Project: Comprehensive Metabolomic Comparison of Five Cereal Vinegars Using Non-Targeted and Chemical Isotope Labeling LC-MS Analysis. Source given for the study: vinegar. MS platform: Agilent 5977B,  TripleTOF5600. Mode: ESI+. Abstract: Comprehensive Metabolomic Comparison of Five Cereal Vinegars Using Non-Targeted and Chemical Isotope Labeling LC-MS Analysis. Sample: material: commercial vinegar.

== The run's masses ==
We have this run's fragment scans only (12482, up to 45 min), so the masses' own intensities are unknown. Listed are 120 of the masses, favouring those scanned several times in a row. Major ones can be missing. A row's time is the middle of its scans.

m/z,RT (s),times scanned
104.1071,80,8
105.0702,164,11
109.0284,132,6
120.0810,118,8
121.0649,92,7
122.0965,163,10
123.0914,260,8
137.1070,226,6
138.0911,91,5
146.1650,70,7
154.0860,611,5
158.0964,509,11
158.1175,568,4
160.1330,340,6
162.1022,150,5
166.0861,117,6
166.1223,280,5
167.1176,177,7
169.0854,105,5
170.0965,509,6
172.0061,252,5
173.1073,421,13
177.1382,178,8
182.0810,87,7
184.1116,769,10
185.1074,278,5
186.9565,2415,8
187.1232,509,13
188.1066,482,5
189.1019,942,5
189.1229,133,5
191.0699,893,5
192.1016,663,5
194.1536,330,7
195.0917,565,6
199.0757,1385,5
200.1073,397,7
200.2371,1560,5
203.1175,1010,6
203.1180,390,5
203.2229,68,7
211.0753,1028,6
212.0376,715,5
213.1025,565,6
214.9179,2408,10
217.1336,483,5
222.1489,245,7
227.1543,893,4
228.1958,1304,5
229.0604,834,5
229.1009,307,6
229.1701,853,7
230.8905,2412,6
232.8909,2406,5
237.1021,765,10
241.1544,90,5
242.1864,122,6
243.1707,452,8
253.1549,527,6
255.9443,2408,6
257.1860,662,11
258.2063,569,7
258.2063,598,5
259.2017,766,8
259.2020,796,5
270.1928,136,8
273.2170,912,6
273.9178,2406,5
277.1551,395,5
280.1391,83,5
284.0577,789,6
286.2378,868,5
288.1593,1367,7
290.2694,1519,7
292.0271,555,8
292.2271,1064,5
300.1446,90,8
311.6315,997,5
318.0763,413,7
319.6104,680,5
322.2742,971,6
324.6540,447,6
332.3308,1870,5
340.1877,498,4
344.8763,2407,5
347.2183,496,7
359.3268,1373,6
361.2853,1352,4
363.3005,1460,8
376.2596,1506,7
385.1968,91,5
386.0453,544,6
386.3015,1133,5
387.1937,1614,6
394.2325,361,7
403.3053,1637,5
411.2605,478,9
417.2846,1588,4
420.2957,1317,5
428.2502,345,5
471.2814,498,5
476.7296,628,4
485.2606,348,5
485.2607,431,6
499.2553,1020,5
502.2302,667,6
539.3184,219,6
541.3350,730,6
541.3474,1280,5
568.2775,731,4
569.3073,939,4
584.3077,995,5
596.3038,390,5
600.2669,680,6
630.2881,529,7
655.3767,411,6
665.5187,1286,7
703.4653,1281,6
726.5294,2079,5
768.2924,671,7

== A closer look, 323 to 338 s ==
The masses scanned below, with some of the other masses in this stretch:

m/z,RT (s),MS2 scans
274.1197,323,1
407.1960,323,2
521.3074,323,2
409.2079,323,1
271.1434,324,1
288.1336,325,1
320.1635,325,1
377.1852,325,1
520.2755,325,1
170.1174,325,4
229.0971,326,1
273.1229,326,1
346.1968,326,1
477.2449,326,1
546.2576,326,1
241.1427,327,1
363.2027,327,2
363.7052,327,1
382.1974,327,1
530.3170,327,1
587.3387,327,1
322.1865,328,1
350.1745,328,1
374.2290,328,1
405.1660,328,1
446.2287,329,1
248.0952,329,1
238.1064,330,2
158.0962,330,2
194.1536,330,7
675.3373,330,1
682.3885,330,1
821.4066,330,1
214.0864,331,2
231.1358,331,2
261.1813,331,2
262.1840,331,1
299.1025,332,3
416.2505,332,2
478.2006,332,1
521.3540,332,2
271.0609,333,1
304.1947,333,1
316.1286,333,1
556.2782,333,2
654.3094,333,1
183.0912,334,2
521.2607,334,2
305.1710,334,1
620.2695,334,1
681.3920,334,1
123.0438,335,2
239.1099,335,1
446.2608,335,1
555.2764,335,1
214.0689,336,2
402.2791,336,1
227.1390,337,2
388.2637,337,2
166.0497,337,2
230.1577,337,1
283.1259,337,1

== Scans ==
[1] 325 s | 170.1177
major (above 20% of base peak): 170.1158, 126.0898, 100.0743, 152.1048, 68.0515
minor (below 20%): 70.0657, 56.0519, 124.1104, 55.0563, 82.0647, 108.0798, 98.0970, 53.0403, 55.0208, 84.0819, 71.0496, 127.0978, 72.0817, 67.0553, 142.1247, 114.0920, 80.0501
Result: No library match. No confident formula. Low-mass fragments fit 98.0970 C6H12N+, 84.0819 C5H10N+, 80.0501 C5H6N+, 72.0817 C4H10N+, 70.0657 C4H8N+, 67.0553 C5H7+.

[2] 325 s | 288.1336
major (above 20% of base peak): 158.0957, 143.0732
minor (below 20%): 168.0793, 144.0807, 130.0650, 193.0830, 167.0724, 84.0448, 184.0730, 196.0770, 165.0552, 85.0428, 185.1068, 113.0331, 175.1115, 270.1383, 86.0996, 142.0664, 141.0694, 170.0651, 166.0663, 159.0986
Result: The ion is C15H18N3O3+.

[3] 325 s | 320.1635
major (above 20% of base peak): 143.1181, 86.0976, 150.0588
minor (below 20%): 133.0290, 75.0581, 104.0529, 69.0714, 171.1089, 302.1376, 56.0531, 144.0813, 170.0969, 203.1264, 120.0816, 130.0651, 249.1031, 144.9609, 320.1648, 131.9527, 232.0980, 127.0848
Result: Ion C13H26N3O4S+, likely [M+H]+ of C13H25N3O4S; structure open. Estimated probability 0.95.
Candidates for C13H25N3O4S [M+H]+, with the chance of each:
  Gly-Ile-Met, CCC(C)C(NC(=O)CN)C(=O)NC(CCSC)C(=O)O 17%
  other 83%
Annotated peaks:
  m/z 86.0976 C5H12N+
  m/z 104.0529 C4H10NS+
  m/z 133.0290 C8H5O2+
  m/z 143.1181 C7H15N2O+ (C6H11NO3S lost)
  m/z 144.0813 C10H10N+
  m/z 150.0588 C5H12NO2S+ (C8H14N2O2 lost)
  m/z 170.0969 C12H12N+
  m/z 320.1648 C13H26N3O4S+ precursor

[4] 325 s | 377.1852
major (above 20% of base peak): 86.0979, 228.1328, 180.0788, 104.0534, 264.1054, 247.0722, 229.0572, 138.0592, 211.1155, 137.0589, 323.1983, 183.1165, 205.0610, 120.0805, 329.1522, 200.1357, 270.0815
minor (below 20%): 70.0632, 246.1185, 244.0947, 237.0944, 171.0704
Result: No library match. No confident formula. Low-mass fragments fit 120.0805 C8H10N+.

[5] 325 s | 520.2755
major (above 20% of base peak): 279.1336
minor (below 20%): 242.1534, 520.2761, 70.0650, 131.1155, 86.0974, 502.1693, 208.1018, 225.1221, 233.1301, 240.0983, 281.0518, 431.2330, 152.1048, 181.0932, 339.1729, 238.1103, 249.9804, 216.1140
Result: Ion C25H38N5O7+, likely [M+H]+ of C25H37N5O7; structure open. Estimated probability 0.97.
Candidates for C25H37N5O7 [M+H]+, with the chance of each:
  CC(C)CC(N)C(=O)NC(CCC(N)=O)C(=O)N1CCCC1C(=O)NC(Cc1ccc(O)cc1)C(=O)O (in silico) 6%
  CCC(C)C(N)C(=O)NC(CCC(N)=O)C(=O)N1CCCC1C(=O)NC(Cc1ccc(O)cc1)C(=O)O (in silico) 4%
  other 90%
Annotated peaks:
  m/z 70.0650 C4H8N+
  m/z 86.0974 C5H12N+
  m/z 233.1301 C13H17N2O2+
  m/z 240.0983 C10H14N3O4+
  m/z 279.1336 C14H19N2O4+
  m/z 281.0518 C10H9N4O6+
  m/z 520.2761 C25H38N5O7+ precursor

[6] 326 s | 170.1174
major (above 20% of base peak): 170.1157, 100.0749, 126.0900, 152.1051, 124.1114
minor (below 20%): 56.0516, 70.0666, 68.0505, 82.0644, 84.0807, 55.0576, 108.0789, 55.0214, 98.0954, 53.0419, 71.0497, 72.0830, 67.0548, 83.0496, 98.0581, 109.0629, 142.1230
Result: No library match. No confident formula. Losses from the precursor: CH2O2 to 124.1114. Low-mass fragments fit 84.0807 C5H10N+, 68.0505 C4H6N+, 67.0548 C5H7+.

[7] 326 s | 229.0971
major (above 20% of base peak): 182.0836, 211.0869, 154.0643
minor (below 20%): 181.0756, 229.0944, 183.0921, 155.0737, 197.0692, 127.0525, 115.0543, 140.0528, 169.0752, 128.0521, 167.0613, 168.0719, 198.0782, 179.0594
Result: The ion is C13H13N2O2+. Estimated probability 1.00.
Annotated peaks:
  m/z 115.0543 C9H7+ (C4H6N2O2 lost)
  m/z 181.0756 C12H9N2+ (CH4O2 lost)
  m/z 182.0836 C12H10N2+•
  m/z 183.0921 C12H11N2+ (CH2O2 lost)
  m/z 211.0869 C13H11N2O+ (H2O lost)

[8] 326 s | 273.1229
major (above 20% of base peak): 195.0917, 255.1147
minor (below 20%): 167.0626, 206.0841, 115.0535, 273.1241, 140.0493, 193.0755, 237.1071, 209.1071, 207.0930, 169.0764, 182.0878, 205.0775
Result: The ion is C15H17N2O3+. Estimated probability 1.00. Class: Harmala alkaloids.
Annotated peaks:
  m/z 115.0535 C9H7+ (C6H10N2O3 lost)
  m/z 140.0493 C10H6N+ (C5H11NO3 lost)
  m/z 195.0917 C13H11N2+ (C2H6O3 lost)
  m/z 255.1147 C15H15N2O2+ (H2O lost)
  m/z 273.1241 C15H17N2O3+ precursor

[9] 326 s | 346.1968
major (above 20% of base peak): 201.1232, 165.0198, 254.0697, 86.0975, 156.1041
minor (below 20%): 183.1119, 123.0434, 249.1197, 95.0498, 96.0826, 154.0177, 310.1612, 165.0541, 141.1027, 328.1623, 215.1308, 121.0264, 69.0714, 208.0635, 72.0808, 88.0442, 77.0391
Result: Ion C15H28N3O6+, likely [M+H]+ of C15H27N3O6; structure open. A better scan would help confirm this. Estimated probability 0.91.
Candidates for C15H27N3O6 [M+H]+, with the chance of each:
  Asp-Ile-Val, CCC(C)C(NC(=O)C(N)CC(=O)O)C(=O)NC(C(=O)O)C(C)C 13%
  Asp-Leu-Val, CC(C)CC(NC(=O)C(N)CC(=O)O)C(=O)NC(C(=O)O)C(C)C 11%
  other 76%
Annotated peaks:
  m/z 72.0808 C4H10N+
  m/z 77.0391 C6H5+
  m/z 86.0975 C5H12N+
  m/z 95.0498 C6H7O+
  m/z 141.1027 C7H13N2O+
  m/z 165.0198 C8H5O4+
  m/z 201.1232 C9H17N2O3+ (C6H11NO3 lost)

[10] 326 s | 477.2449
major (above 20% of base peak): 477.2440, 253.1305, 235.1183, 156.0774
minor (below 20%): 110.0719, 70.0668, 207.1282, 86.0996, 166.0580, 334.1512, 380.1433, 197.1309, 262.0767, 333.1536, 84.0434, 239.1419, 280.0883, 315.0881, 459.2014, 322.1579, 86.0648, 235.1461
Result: Ion C22H33N6O6+, likely [M+H]+ of C22H32N6O6; structure open. Estimated probability 0.89. Class: Polypeptides.
Annotated peaks:
  m/z 110.0719 C5H8N3+
  m/z 156.0774 C6H10N3O2+
  m/z 253.1305 C11H17N4O3+
  m/z 315.0881 C17H15O6+ (C5H18N6 lost)
  m/z 333.1536 C11H21N6O6+ (C11H12 lost)
  m/z 334.1512 C15H20N5O4+ (C7H13NO2 lost)
  m/z 477.2440 C22H33N6O6+ precursor

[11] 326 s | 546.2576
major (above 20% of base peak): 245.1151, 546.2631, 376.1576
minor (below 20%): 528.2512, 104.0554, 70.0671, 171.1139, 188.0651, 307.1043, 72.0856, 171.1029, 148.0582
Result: Ion C23H40N5O8S+, likely [M+H]+ of C23H39N5O8S; structure open. Estimated probability 0.96.
Annotated peaks:
  m/z 171.1139 C8H15N2O2+
  m/z 245.1151 C10H17N2O5+
  m/z 376.1576 C20H26NO4S+
  m/z 528.2512 C23H38N5O7S+ (H2O lost)
  m/z 546.2631 C23H40N5O8S+ precursor

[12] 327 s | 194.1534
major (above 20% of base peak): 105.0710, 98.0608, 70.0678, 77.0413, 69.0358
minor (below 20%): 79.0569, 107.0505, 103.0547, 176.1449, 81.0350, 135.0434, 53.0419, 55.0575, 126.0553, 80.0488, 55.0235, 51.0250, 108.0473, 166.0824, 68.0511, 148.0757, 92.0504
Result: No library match. No confident formula. Low-mass fragments fit 107.0505 C7H7O+, 105.0710 C8H9+, 98.0608 C5H8NO+.

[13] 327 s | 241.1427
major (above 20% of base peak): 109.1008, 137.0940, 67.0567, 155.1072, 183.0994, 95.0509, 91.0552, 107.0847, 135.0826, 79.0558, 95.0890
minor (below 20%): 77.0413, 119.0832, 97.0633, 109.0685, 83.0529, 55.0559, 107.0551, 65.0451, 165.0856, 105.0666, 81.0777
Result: Tentative composition C13H21O4+. A better scan would help confirm this. Much of the strong signal is not assigned to this ion.

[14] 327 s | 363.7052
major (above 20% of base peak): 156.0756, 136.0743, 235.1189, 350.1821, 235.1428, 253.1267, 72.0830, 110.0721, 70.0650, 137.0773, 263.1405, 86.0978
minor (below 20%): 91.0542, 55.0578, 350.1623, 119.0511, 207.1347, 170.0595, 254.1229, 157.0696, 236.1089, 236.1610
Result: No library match. No confident formula. Low-mass fragments fit 91.0542 C7H7+, 86.0978 C5H12N+, 70.0650 C4H8N+.

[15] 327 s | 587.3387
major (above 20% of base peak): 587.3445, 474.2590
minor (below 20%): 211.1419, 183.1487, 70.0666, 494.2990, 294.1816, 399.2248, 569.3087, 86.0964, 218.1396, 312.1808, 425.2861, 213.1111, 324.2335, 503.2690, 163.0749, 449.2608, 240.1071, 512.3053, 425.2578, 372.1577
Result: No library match. No confident formula. Losses from the precursor: C6H10O5 to 425.2861. Low-mass fragments fit 86.0964 C5H12N+.

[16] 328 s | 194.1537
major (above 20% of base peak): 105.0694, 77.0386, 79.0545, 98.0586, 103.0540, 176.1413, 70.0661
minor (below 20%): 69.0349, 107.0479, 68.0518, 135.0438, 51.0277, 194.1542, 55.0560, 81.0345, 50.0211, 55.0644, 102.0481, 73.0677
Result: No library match. Candidate ion formulas, none certain: C12H20NO+ 0.94. Top candidate: [M+H]+ of C12H19NO. If C12H20NO+: peaks explained: 105.0694 C8H9+, 103.0540 C8H7+, 81.0345 C5H5O+, 79.0545 C6H7+, 77.0386 C6H5+, 70.0661 C4H8N+.

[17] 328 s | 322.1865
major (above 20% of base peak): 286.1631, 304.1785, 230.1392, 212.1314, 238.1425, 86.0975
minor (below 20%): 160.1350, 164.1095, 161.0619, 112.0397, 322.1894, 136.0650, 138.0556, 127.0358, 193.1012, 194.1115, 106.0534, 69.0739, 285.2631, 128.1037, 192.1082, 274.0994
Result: Tentative composition C14H28NO7+. A better scan would help confirm this. Estimated probability 0.68.
Annotated peaks:
  m/z 86.0975 C5H12N+
  m/z 112.0397 C5H6NO2+
  m/z 138.0556 C7H8NO2+
  m/z 230.1392 C11H20NO4+ (C3H8O3 lost)
  m/z 304.1785 C14H26NO6+ (H2O lost)
  m/z 322.1894 C14H28NO7+ precursor

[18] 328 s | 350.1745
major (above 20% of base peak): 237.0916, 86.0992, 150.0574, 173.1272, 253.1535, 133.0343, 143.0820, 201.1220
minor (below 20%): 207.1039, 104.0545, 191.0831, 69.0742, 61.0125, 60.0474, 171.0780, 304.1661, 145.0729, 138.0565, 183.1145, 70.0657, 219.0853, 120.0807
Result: Tentative composition C14H28N3O5S+. This spectrum alone may not be enough to confirm it.

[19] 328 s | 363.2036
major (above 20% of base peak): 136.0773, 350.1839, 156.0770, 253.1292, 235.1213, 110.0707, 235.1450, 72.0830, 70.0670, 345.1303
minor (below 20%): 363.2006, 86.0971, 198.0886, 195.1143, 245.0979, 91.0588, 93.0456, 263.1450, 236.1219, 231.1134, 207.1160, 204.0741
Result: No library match. No confident formula. Low-mass fragments fit 86.0971 C5H12N+.

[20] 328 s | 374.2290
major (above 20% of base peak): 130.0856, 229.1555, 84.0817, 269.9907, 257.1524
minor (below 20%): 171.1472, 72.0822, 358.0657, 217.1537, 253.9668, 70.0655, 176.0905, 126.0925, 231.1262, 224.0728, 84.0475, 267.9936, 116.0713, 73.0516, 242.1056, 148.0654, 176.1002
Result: Ion C17H32N3O6+, likely [M+H]+ of C17H31N3O6; structure open. Estimated probability 0.93.
Candidates for C17H31N3O6 [M+H]+, with the chance of each:
  COC(=O)NC(C(=O)NC(C(=O)NC(C(=O)O)C(C)C)C(C)C)C(C)C 39%
  other 61%
Annotated peaks:
  m/z 70.0655 C4H8N+
  m/z 84.0817 C5H10N+
  m/z 116.0713 C5H10NO2+
  m/z 126.0925 C7H12NO+
  m/z 130.0856 C6H12NO2+
  m/z 229.1555 C11H21N2O3+ (C6H11NO3 lost)
  m/z 257.1524 C15H19N3O+•

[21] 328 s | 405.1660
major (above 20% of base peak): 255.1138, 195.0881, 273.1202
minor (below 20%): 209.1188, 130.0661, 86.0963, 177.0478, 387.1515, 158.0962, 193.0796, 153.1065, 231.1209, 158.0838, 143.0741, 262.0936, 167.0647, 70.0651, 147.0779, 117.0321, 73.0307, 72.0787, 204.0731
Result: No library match. No confident formula. Low-mass fragments fit 130.0661 C9H8N+, 86.0963 C5H12N+.

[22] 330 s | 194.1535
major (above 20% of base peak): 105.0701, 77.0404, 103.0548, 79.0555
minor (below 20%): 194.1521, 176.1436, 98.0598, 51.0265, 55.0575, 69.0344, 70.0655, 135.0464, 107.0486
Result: Ion C12H20NO+, likely [M+H]+ of C12H19NO; structure open. Estimated probability 0.99. Class: Benzene and substituted derivatives.
Annotated peaks:
  m/z 69.0344 C4H5O+ (C8H15N lost)
  m/z 79.0555 C6H7+ (C6H13NO lost)
  m/z 98.0598 C5H8NO+ (C7H12 lost)
  m/z 103.0548 C8H7+
  m/z 105.0701 C8H9+ (C4H11NO lost)
  m/z 176.1436 C12H18N+ (H2O lost)

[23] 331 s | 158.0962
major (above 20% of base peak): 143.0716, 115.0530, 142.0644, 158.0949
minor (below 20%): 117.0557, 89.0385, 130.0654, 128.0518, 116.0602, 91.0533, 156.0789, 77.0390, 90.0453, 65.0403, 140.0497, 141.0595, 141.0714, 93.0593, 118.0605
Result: The ion is C11H12N+. Possibly formed in the source.

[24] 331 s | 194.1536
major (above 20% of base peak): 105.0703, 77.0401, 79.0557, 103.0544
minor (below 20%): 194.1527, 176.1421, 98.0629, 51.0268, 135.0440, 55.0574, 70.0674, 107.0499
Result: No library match. No confident formula. Low-mass fragments fit 105.0703 C8H9+.

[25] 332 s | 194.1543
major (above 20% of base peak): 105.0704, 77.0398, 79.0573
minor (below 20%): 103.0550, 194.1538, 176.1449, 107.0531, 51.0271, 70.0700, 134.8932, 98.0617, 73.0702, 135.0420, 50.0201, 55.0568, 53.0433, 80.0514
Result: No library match. Candidate ion formulas, none certain: C12H20NO+ 0.93. Top candidate: [M+H]+ of C12H19NO. If C12H20NO+: assigned product ions: 176.1449 C12H18N+, 105.0704 C8H9+, 103.0550 C8H7+, 77.0398 C6H5+. Losses from the precursor: H2O to 176.1449.

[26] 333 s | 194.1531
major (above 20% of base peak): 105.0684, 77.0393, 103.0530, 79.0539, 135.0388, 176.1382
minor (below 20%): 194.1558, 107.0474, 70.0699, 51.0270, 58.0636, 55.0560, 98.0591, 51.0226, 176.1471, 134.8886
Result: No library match. No confident formula. Low-mass fragments fit 79.0539 C6H7+, 77.0393 C6H5+.

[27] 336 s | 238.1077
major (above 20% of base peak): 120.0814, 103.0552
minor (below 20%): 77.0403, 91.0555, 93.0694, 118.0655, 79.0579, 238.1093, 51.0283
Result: [M+H]+ of N-lactoyl-phenylalanine (C12H15NO4); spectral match. OC(C)C(=O)NC(Cc1ccccc1)C(=O)O. Belongs to Organic acids and derivatives > Carboxylic acids and derivatives.
Annotated peaks:
  m/z 91.0555 C7H7+ benzyl/tropylium
  m/z 93.0694 C7H9+ (piece *Cc1ccccc1)
  m/z 103.0552 C8H7+ (C4H9NO4 lost)
  m/z 120.0814 C8H10N+ phenylalanine immonium
  m/z 238.1093 C12H16NO4+ precursor

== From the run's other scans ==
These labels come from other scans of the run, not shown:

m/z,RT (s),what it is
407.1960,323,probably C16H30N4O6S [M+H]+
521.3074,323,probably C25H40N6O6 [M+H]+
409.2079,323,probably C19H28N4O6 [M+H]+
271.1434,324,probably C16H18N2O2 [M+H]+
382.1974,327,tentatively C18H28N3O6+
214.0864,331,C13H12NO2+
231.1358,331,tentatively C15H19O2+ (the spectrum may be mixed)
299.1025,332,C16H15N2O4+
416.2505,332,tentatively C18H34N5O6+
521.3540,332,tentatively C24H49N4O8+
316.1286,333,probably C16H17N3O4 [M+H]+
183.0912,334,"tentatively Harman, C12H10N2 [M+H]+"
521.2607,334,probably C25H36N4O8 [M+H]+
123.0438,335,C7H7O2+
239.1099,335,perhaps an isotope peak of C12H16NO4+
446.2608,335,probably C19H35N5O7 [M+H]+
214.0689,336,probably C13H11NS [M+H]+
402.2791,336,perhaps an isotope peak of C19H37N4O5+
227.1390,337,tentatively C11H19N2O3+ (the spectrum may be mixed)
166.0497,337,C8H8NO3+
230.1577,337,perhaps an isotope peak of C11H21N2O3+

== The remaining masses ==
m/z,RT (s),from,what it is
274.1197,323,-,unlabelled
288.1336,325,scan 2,probably C15H18N3O3+
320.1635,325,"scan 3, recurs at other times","probably C13H25N3O4S [M+H]+ (perhaps background, or a peak's tail)"
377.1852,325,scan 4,unlabelled
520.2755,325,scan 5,probably C25H37N5O7 [M+H]+
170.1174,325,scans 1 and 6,unlabelled
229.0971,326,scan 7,C13H13N2O2+
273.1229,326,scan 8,C15H17N2O3+
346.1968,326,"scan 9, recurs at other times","probably C15H27N3O6 [M+H]+ (perhaps background, or a peak's tail)"
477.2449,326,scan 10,probably C22H32N6O6 [M+H]+
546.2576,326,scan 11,probably C23H39N5O8S [M+H]+
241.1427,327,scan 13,tentatively C13H21O4+ (the spectrum may be mixed)
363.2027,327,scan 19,unlabelled
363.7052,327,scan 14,unlabelled
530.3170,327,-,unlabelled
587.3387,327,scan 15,unlabelled
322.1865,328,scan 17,tentatively C14H28NO7+
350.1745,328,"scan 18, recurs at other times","tentatively C14H28N3O5S+ (perhaps background, or a peak's tail)"
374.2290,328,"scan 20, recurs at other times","probably C17H31N3O6 [M+H]+ (perhaps background, or a peak's tail)"
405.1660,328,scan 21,unlabelled
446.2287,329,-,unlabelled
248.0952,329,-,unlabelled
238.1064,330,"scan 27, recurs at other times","putatively N-lactoyl-phenylalanine, C12H15NO4 [M+H]+ (perhaps background, or a peak's tail)"
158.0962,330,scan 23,probably C11H12N+
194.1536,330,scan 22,probably C12H19NO [M+H]+
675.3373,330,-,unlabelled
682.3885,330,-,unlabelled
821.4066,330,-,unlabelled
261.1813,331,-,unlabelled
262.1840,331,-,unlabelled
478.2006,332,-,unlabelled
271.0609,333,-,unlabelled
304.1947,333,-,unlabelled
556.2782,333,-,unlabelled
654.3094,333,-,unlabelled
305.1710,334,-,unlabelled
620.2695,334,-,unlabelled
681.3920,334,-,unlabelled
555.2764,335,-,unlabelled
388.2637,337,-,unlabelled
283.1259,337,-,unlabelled